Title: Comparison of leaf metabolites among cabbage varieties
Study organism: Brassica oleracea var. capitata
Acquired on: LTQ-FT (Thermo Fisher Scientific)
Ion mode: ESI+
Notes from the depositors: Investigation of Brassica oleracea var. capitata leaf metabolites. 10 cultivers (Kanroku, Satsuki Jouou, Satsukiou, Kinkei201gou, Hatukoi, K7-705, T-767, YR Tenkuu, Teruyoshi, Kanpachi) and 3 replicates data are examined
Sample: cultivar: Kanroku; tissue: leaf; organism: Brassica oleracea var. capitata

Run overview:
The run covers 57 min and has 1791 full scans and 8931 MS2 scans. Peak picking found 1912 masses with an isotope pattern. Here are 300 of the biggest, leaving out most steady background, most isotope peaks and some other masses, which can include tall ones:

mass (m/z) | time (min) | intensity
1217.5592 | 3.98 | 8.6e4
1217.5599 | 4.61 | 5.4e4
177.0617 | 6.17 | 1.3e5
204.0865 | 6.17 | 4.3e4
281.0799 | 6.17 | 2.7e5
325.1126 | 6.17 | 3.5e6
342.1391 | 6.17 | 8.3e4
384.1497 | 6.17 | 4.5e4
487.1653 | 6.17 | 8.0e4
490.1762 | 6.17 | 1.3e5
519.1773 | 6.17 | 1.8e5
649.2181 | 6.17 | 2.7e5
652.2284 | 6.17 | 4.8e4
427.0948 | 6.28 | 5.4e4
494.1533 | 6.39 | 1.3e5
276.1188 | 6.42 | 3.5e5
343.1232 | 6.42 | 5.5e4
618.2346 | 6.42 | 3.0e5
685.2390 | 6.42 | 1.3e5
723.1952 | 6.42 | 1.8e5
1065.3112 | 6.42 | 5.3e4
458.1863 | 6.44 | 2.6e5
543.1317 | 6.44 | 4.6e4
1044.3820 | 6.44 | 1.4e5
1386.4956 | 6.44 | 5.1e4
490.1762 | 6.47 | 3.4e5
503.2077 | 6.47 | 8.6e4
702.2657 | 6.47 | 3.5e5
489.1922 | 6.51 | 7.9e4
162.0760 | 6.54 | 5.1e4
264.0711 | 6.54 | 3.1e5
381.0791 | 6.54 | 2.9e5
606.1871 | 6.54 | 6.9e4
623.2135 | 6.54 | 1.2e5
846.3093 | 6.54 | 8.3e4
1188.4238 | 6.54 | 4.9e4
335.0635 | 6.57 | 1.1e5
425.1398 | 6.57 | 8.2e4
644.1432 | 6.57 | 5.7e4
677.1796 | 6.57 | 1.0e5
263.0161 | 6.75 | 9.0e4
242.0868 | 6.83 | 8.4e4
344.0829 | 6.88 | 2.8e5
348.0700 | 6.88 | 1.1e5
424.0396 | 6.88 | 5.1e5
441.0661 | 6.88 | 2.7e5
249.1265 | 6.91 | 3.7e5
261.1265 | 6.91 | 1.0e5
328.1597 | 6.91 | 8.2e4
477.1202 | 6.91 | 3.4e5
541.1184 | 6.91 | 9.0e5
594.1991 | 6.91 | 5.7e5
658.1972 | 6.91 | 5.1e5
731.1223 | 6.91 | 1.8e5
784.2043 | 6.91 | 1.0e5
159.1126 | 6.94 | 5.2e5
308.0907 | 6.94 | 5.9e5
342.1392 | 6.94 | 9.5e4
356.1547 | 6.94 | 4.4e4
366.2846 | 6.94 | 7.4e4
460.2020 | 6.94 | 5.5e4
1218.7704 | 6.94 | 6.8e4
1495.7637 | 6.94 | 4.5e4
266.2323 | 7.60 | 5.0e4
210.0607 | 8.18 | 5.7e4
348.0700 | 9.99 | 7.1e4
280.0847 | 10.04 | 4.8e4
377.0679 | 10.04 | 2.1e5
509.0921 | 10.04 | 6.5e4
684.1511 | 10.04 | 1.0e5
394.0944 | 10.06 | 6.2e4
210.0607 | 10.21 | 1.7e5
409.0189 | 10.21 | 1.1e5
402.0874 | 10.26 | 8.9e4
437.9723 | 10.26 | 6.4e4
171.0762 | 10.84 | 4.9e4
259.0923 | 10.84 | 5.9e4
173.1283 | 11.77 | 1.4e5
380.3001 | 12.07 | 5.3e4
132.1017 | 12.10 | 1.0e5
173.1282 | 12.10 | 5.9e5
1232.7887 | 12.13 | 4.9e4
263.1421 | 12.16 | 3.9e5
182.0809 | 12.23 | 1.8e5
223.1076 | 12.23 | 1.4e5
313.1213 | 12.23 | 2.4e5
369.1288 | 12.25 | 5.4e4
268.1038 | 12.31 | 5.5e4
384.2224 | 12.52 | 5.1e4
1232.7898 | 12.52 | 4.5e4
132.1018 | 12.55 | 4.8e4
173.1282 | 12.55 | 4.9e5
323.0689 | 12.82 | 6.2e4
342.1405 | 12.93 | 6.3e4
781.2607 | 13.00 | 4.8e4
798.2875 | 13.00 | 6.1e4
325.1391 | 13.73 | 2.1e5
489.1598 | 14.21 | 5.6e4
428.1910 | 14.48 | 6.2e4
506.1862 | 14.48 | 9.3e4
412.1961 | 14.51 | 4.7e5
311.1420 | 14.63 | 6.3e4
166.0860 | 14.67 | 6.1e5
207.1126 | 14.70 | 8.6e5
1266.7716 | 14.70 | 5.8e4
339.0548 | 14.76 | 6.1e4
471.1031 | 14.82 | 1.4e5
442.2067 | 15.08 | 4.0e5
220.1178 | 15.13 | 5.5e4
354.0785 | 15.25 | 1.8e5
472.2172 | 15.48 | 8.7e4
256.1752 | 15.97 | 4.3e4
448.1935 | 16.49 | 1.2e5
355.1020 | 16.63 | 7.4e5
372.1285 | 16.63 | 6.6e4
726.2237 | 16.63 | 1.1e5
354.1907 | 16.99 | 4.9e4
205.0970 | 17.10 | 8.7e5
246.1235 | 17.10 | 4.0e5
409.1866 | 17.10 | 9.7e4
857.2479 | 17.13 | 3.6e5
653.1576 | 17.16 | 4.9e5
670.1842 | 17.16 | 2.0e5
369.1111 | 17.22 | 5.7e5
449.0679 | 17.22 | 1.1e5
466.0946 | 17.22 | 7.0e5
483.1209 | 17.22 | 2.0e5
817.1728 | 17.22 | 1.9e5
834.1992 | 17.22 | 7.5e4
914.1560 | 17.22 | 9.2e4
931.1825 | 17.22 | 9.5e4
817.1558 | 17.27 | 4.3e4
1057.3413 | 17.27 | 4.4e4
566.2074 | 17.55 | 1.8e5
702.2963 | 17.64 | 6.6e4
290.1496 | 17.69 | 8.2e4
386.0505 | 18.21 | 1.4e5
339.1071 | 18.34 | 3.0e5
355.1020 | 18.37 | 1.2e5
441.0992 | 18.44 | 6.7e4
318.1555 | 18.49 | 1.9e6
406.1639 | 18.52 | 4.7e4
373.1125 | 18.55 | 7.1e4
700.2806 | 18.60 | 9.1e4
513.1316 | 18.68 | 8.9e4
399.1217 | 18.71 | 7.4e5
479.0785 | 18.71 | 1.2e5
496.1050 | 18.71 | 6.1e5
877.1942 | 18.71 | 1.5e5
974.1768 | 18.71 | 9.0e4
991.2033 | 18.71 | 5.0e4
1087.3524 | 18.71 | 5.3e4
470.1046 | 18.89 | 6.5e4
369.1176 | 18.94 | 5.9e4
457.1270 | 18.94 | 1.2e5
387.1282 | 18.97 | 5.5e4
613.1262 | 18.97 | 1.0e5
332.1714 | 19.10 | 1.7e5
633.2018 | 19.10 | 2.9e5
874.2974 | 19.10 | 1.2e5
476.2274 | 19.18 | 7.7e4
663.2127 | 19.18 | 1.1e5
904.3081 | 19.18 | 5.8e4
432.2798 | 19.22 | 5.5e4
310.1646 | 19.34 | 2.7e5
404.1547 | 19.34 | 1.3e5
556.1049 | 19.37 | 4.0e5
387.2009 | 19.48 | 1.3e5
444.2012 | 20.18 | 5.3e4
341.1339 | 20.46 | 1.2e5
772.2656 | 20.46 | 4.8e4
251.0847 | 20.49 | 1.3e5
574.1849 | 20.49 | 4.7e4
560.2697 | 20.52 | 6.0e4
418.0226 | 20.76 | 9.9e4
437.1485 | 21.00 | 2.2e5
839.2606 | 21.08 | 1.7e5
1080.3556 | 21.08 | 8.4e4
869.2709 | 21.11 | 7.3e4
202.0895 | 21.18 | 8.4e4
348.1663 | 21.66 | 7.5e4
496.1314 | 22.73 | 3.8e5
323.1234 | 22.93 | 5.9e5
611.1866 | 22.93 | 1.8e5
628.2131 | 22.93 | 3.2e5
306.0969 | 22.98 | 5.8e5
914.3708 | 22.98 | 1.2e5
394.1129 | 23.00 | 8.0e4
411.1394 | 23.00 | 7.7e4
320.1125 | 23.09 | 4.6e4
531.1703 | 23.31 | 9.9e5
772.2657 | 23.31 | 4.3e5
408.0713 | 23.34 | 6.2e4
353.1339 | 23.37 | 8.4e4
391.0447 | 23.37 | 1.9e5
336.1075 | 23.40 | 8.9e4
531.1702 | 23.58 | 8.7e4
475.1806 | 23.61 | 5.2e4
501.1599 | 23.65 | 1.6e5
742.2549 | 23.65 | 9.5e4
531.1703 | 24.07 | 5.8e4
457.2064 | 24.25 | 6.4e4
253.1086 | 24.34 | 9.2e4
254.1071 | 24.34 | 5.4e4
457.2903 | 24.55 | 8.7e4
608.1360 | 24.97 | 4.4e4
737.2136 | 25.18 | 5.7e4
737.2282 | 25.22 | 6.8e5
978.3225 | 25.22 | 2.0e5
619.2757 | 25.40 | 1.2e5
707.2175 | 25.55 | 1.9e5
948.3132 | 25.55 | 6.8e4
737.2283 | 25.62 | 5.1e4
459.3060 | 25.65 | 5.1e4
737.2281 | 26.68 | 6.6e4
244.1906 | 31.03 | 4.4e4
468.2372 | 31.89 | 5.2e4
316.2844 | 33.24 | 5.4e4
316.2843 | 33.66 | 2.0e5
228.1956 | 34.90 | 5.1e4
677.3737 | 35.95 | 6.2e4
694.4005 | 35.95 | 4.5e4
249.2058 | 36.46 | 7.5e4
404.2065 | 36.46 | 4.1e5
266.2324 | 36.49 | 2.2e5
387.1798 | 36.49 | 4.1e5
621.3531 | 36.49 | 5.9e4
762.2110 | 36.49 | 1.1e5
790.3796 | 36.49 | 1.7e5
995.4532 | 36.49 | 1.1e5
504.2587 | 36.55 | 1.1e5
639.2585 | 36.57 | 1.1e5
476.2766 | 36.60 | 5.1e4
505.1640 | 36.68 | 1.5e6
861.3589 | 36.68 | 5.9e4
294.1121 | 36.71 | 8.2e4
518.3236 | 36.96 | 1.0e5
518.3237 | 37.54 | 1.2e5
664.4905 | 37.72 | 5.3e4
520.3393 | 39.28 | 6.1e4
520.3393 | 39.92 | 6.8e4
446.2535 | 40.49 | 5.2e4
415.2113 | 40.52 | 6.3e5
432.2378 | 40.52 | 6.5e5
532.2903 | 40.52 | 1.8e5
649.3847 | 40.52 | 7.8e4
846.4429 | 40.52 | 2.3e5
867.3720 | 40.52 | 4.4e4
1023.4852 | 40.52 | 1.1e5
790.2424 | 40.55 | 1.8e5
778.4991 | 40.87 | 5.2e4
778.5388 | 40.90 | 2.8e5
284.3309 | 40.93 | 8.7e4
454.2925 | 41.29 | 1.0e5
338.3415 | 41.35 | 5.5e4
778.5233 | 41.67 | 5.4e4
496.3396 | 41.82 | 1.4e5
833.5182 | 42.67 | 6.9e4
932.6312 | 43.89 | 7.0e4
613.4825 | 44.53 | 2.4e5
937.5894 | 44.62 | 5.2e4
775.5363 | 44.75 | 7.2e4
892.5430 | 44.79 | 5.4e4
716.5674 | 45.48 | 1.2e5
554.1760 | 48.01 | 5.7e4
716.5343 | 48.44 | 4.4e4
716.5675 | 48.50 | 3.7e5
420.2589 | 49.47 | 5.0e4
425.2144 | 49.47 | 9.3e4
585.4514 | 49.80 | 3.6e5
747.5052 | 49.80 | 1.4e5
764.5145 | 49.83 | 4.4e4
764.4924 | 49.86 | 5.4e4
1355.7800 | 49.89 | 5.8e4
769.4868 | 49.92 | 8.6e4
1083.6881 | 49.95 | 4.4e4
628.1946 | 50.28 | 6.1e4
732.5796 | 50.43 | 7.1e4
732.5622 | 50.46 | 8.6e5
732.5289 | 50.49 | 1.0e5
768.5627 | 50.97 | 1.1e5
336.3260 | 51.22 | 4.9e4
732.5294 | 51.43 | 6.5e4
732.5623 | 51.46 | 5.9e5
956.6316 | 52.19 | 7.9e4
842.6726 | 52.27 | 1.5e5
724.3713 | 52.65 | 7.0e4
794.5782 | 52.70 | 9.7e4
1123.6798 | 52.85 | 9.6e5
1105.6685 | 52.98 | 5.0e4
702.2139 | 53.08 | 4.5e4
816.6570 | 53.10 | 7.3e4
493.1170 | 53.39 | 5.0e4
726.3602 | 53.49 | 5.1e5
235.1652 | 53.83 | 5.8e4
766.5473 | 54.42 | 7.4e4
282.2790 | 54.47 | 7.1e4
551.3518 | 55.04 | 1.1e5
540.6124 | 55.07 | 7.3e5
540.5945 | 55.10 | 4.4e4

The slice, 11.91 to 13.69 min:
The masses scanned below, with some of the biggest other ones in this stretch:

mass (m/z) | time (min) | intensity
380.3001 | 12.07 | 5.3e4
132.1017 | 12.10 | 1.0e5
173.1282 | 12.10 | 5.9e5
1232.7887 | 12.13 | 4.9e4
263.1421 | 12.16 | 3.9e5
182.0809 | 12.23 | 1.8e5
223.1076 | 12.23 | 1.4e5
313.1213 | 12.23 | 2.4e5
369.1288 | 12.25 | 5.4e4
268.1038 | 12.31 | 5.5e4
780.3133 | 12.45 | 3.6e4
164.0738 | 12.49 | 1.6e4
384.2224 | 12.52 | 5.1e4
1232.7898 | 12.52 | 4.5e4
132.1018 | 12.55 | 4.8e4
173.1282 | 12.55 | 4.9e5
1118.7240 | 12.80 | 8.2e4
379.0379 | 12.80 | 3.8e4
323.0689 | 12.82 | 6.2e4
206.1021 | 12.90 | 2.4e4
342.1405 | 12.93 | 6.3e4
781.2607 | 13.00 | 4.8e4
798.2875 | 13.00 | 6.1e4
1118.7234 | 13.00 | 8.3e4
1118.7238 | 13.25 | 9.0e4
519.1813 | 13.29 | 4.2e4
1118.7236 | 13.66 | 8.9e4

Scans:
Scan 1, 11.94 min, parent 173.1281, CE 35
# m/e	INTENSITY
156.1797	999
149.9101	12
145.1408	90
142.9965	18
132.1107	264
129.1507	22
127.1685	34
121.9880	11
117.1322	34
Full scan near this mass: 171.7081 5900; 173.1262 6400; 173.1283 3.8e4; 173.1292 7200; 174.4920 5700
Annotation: Composition C8H17N2O2+; not identified further. A better scan would help confirm this. Much of the strong signal is not assigned to this ion.

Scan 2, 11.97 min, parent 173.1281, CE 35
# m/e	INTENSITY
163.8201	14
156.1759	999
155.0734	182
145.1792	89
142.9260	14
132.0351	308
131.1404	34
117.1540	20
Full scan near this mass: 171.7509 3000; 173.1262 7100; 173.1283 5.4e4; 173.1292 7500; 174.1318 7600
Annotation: Composition C8H17N2O2+; not identified further. A better scan would help confirm this. Much of the strong signal is not assigned to this ion.

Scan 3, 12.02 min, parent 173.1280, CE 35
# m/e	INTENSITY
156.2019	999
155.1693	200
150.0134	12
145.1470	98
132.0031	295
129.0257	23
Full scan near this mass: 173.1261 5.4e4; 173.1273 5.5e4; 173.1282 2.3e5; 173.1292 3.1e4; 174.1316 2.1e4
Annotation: Tentative composition C8H17N2O2+. This ion alone may not settle the call. Much of the strong signal is not assigned to this ion.

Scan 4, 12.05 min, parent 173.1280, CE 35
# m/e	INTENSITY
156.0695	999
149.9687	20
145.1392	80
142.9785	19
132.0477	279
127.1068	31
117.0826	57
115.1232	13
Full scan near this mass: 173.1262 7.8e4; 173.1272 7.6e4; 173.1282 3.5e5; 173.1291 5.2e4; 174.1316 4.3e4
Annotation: Tentative composition C8H17N2O2+. This ion alone may not settle the call. Much of the strong signal is not assigned to this ion.

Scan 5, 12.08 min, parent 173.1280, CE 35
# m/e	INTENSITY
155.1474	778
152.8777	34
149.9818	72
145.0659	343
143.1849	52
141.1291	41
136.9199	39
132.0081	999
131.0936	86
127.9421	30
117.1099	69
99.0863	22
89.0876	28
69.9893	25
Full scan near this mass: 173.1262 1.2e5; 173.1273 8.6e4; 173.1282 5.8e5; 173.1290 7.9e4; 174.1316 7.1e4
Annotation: Tentative composition C8H17N2O2+. This ion alone may not settle the call. Much of the strong signal is not assigned to this ion.

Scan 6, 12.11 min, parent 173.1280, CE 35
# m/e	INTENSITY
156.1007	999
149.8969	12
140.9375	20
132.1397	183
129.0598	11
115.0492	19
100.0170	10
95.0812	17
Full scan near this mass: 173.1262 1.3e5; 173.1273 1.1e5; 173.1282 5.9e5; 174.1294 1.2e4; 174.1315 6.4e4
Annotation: Composition C8H17N2O2+; not identified further. A better scan would help confirm this.
Assigned peaks: m/z 156.1007 C8H14NO2+ loss of NH3

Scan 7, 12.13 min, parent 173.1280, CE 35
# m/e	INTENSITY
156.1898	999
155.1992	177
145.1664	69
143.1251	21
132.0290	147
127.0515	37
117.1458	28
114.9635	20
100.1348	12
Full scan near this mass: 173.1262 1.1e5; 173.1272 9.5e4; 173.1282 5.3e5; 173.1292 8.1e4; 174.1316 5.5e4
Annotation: Tentative composition C8H17N2O2+. This ion alone may not settle the call. Much of the strong signal is not assigned to this ion.

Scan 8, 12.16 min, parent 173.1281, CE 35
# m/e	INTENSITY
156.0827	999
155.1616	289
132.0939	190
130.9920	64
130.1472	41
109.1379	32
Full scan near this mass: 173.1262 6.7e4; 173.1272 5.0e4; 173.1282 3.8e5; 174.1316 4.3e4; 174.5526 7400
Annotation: Tentative composition C8H17N2O2+. This ion alone may not settle the call. Much of the strong signal is not assigned to this ion.

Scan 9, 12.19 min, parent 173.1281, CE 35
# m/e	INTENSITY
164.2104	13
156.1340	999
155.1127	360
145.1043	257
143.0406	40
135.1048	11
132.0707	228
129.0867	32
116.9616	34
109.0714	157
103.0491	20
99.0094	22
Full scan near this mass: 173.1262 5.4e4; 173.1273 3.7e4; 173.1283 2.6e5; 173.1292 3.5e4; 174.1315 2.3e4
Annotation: Tentative composition C8H17N2O2+. This ion alone may not settle the call. Much of the strong signal is not assigned to this ion.

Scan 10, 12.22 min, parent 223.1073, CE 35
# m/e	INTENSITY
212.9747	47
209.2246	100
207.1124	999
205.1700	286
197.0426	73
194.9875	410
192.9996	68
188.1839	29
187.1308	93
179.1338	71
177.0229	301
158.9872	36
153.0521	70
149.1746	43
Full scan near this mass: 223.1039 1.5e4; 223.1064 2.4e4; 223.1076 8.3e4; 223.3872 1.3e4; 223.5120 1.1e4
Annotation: Tentative composition C11H15N2O3+. This ion alone may not settle the call. Much of the strong signal is not assigned to this ion.

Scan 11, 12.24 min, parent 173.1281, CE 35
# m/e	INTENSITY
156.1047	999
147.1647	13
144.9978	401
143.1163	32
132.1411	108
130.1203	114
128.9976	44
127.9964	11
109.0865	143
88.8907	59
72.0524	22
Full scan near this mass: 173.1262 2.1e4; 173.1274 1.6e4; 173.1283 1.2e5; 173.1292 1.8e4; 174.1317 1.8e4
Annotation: Tentative composition C8H17N2O2+.

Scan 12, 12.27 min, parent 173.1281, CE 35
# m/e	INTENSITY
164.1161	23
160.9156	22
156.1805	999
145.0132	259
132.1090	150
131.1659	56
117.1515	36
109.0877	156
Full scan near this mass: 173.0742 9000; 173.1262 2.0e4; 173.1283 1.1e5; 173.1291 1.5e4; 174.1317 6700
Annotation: Tentative composition C8H17N2O2+. A better scan would help confirm this. Much of the strong signal is not assigned to this ion.

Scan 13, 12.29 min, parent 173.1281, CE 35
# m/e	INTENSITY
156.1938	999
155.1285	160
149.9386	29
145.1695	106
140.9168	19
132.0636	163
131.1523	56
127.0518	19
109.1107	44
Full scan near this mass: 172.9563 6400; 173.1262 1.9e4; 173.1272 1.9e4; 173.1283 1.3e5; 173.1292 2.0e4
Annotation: Composition C8H17N2O2+; not identified further. A better scan would help confirm this. Much of the strong signal is not assigned to this ion.

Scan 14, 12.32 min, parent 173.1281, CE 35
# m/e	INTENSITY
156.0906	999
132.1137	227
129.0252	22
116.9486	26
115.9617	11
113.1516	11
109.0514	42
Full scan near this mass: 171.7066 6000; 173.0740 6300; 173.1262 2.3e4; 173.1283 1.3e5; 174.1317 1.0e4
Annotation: Tentative composition C8H17N2O2+. A better scan would help confirm this.

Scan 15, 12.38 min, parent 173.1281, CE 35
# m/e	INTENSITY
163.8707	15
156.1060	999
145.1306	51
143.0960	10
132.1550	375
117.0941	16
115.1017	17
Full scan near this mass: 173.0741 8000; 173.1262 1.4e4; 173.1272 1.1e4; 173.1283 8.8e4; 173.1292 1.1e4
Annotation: Composition C8H17N2O2+; not identified further. A better scan would help confirm this. Much of the strong signal is not assigned to this ion.

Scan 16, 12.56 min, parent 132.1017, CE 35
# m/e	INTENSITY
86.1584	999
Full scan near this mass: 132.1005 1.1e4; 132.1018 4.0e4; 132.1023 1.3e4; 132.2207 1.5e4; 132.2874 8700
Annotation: Tentative composition C6H14NO2+. A better scan would help confirm this. Much of the strong signal is not assigned to this ion. The spectrum may be mixed.

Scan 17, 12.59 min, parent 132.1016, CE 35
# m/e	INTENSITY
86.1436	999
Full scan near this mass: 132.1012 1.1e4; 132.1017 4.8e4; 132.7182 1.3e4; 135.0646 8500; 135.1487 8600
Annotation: Tentative composition C6H14NO2+. A better scan would help confirm this. Much of the strong signal is not assigned to this ion.

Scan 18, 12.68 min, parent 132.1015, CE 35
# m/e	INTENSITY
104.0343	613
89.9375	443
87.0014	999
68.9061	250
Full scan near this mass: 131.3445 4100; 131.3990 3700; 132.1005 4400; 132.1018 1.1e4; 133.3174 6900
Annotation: Tentative composition C6H14NO2+. Much of the strong signal is not assigned to this ion. The spectrum may be mixed.

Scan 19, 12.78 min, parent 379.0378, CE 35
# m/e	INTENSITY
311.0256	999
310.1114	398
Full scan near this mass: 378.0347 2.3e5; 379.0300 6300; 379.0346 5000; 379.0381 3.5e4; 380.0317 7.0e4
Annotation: Likely inorganic or metal-containing ion. A better scan would help confirm this.

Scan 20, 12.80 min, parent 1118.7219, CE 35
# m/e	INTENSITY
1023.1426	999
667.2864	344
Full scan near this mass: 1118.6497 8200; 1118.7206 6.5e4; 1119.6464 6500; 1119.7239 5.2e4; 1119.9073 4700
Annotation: Tentative composition C60H96N9O11+. This ion alone may not settle the call. Much of the strong signal is not assigned to this ion.

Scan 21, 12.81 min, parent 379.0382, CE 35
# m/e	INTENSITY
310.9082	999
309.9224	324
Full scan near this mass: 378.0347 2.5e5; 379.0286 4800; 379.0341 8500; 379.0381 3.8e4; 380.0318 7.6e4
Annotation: Likely inorganic or metal-containing ion. A better scan would help confirm this.

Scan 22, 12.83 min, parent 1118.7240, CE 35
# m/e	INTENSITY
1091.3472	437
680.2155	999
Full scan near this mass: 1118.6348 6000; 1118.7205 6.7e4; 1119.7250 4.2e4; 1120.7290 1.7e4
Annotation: [M+NH4]+ of C60H92N8O11; a weak lead is Aureobasidin A, CCC(C)C1NC(=O)C2CCCN2C(=O)C(Cc2ccccc2)N(C)C(=O)C(Cc2ccccc2)NC(=O)C(C(C)C)N(C)C(=O)C(C(C)CC)OC(=O)C(C(C)(C)O)N(C)C(=O)C(CC(C)C)NC(=O)C(C(C)C)N(C)C1=O or something close to it. This ion alone may not settle the call.

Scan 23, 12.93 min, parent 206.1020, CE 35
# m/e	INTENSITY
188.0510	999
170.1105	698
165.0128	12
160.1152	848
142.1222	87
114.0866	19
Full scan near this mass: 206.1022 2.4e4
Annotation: Tentative composition C8H16NO5+. A better scan would help confirm this. Much of the strong signal is not assigned to this ion.

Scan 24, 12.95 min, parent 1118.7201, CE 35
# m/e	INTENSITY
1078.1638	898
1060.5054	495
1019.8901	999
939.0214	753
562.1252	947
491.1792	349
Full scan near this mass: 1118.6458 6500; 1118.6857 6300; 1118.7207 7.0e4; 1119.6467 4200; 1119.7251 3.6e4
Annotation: Tentative composition C60H96N9O11+. This ion alone may not settle the call. Much of the strong signal is not assigned to this ion.

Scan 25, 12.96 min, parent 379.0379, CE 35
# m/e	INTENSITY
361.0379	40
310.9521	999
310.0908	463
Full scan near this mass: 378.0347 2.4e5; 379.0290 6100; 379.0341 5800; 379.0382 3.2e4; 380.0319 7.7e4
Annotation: Likely inorganic or metal-containing ion. A better scan would help confirm this.

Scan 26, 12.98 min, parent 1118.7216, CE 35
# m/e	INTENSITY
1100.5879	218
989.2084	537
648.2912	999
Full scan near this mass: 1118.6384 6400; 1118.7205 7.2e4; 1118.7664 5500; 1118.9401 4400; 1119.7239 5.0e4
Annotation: Tentative composition C60H96N9O11+. This ion alone may not settle the call.

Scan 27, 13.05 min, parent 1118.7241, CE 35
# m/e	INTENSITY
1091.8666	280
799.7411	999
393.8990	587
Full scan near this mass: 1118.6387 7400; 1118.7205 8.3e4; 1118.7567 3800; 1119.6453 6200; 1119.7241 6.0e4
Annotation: Tentative composition C60H96N9O11+. This ion alone may not settle the call.

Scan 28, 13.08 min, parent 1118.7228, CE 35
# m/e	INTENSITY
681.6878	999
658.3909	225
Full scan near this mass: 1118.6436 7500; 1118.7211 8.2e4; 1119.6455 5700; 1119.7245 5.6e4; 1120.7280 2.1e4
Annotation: Tentative composition C60H96N9O11+. This ion alone may not settle the call.

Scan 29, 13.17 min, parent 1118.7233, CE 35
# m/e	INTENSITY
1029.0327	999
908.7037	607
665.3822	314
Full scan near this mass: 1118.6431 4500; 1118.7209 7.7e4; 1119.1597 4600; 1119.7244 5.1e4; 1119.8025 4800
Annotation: Tentative composition C60H96N9O11+. This ion alone may not settle the call. Much of the strong signal is not assigned to this ion.

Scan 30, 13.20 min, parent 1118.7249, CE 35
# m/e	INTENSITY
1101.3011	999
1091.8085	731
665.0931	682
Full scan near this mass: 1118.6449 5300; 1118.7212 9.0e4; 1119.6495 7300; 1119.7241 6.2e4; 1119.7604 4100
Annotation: Tentative composition C60H96N9O11+. This ion alone may not settle the call. Much of the strong signal is not assigned to this ion.

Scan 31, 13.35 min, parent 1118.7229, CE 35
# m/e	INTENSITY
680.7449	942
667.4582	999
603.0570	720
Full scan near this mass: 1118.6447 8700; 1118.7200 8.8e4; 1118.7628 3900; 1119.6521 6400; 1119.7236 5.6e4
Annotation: Tentative composition C60H96N9O11+. This ion alone may not settle the call. Much of the strong signal is not assigned to this ion.

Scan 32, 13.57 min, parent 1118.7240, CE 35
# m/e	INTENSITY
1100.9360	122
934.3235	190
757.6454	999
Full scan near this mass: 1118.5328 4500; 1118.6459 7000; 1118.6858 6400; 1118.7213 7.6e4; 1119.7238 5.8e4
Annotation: Tentative composition C60H96N9O11+. This ion alone may not settle the call.

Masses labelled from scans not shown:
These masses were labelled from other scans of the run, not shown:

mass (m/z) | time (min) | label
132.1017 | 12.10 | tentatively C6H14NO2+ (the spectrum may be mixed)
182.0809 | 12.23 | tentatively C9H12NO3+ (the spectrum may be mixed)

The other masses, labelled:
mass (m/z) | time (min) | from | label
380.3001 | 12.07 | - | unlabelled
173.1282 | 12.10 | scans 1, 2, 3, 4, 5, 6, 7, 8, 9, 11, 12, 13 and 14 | probably C8H17N2O2+ (the spectrum may be mixed)
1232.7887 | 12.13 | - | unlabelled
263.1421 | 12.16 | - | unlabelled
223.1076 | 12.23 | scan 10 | tentatively C11H15N2O3+ (the spectrum may be mixed)
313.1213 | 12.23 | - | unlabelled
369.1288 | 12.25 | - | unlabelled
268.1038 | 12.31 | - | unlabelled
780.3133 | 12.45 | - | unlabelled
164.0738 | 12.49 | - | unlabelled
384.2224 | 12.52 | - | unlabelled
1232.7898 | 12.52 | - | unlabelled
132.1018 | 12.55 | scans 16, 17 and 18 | tentatively C6H14NO2+ (the spectrum may be mixed)
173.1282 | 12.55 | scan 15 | probably C8H17N2O2+ (the spectrum may be mixed)
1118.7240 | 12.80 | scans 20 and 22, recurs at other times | tentatively Aureobasidin A or an isomer, C60H92N8O11 [M+NH4]+ (perhaps background, or a peak's tail)
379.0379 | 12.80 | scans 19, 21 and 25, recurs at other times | probably an inorganic or metal-containing ion (perhaps background, or a peak's tail)
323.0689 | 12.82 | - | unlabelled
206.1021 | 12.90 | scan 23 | tentatively C8H16NO5+ (the spectrum may be mixed)
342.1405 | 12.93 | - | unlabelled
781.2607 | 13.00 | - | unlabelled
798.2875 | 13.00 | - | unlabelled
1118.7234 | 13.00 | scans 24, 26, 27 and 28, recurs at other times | tentatively C60H96N9O11+ (the spectrum may be mixed) (perhaps background, or a peak's tail)
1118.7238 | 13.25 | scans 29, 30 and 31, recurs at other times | tentatively C60H96N9O11+ (the spectrum may be mixed) (perhaps background, or a peak's tail)
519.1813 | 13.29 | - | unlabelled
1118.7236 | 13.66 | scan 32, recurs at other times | tentatively C60H96N9O11+ (perhaps background, or a peak's tail)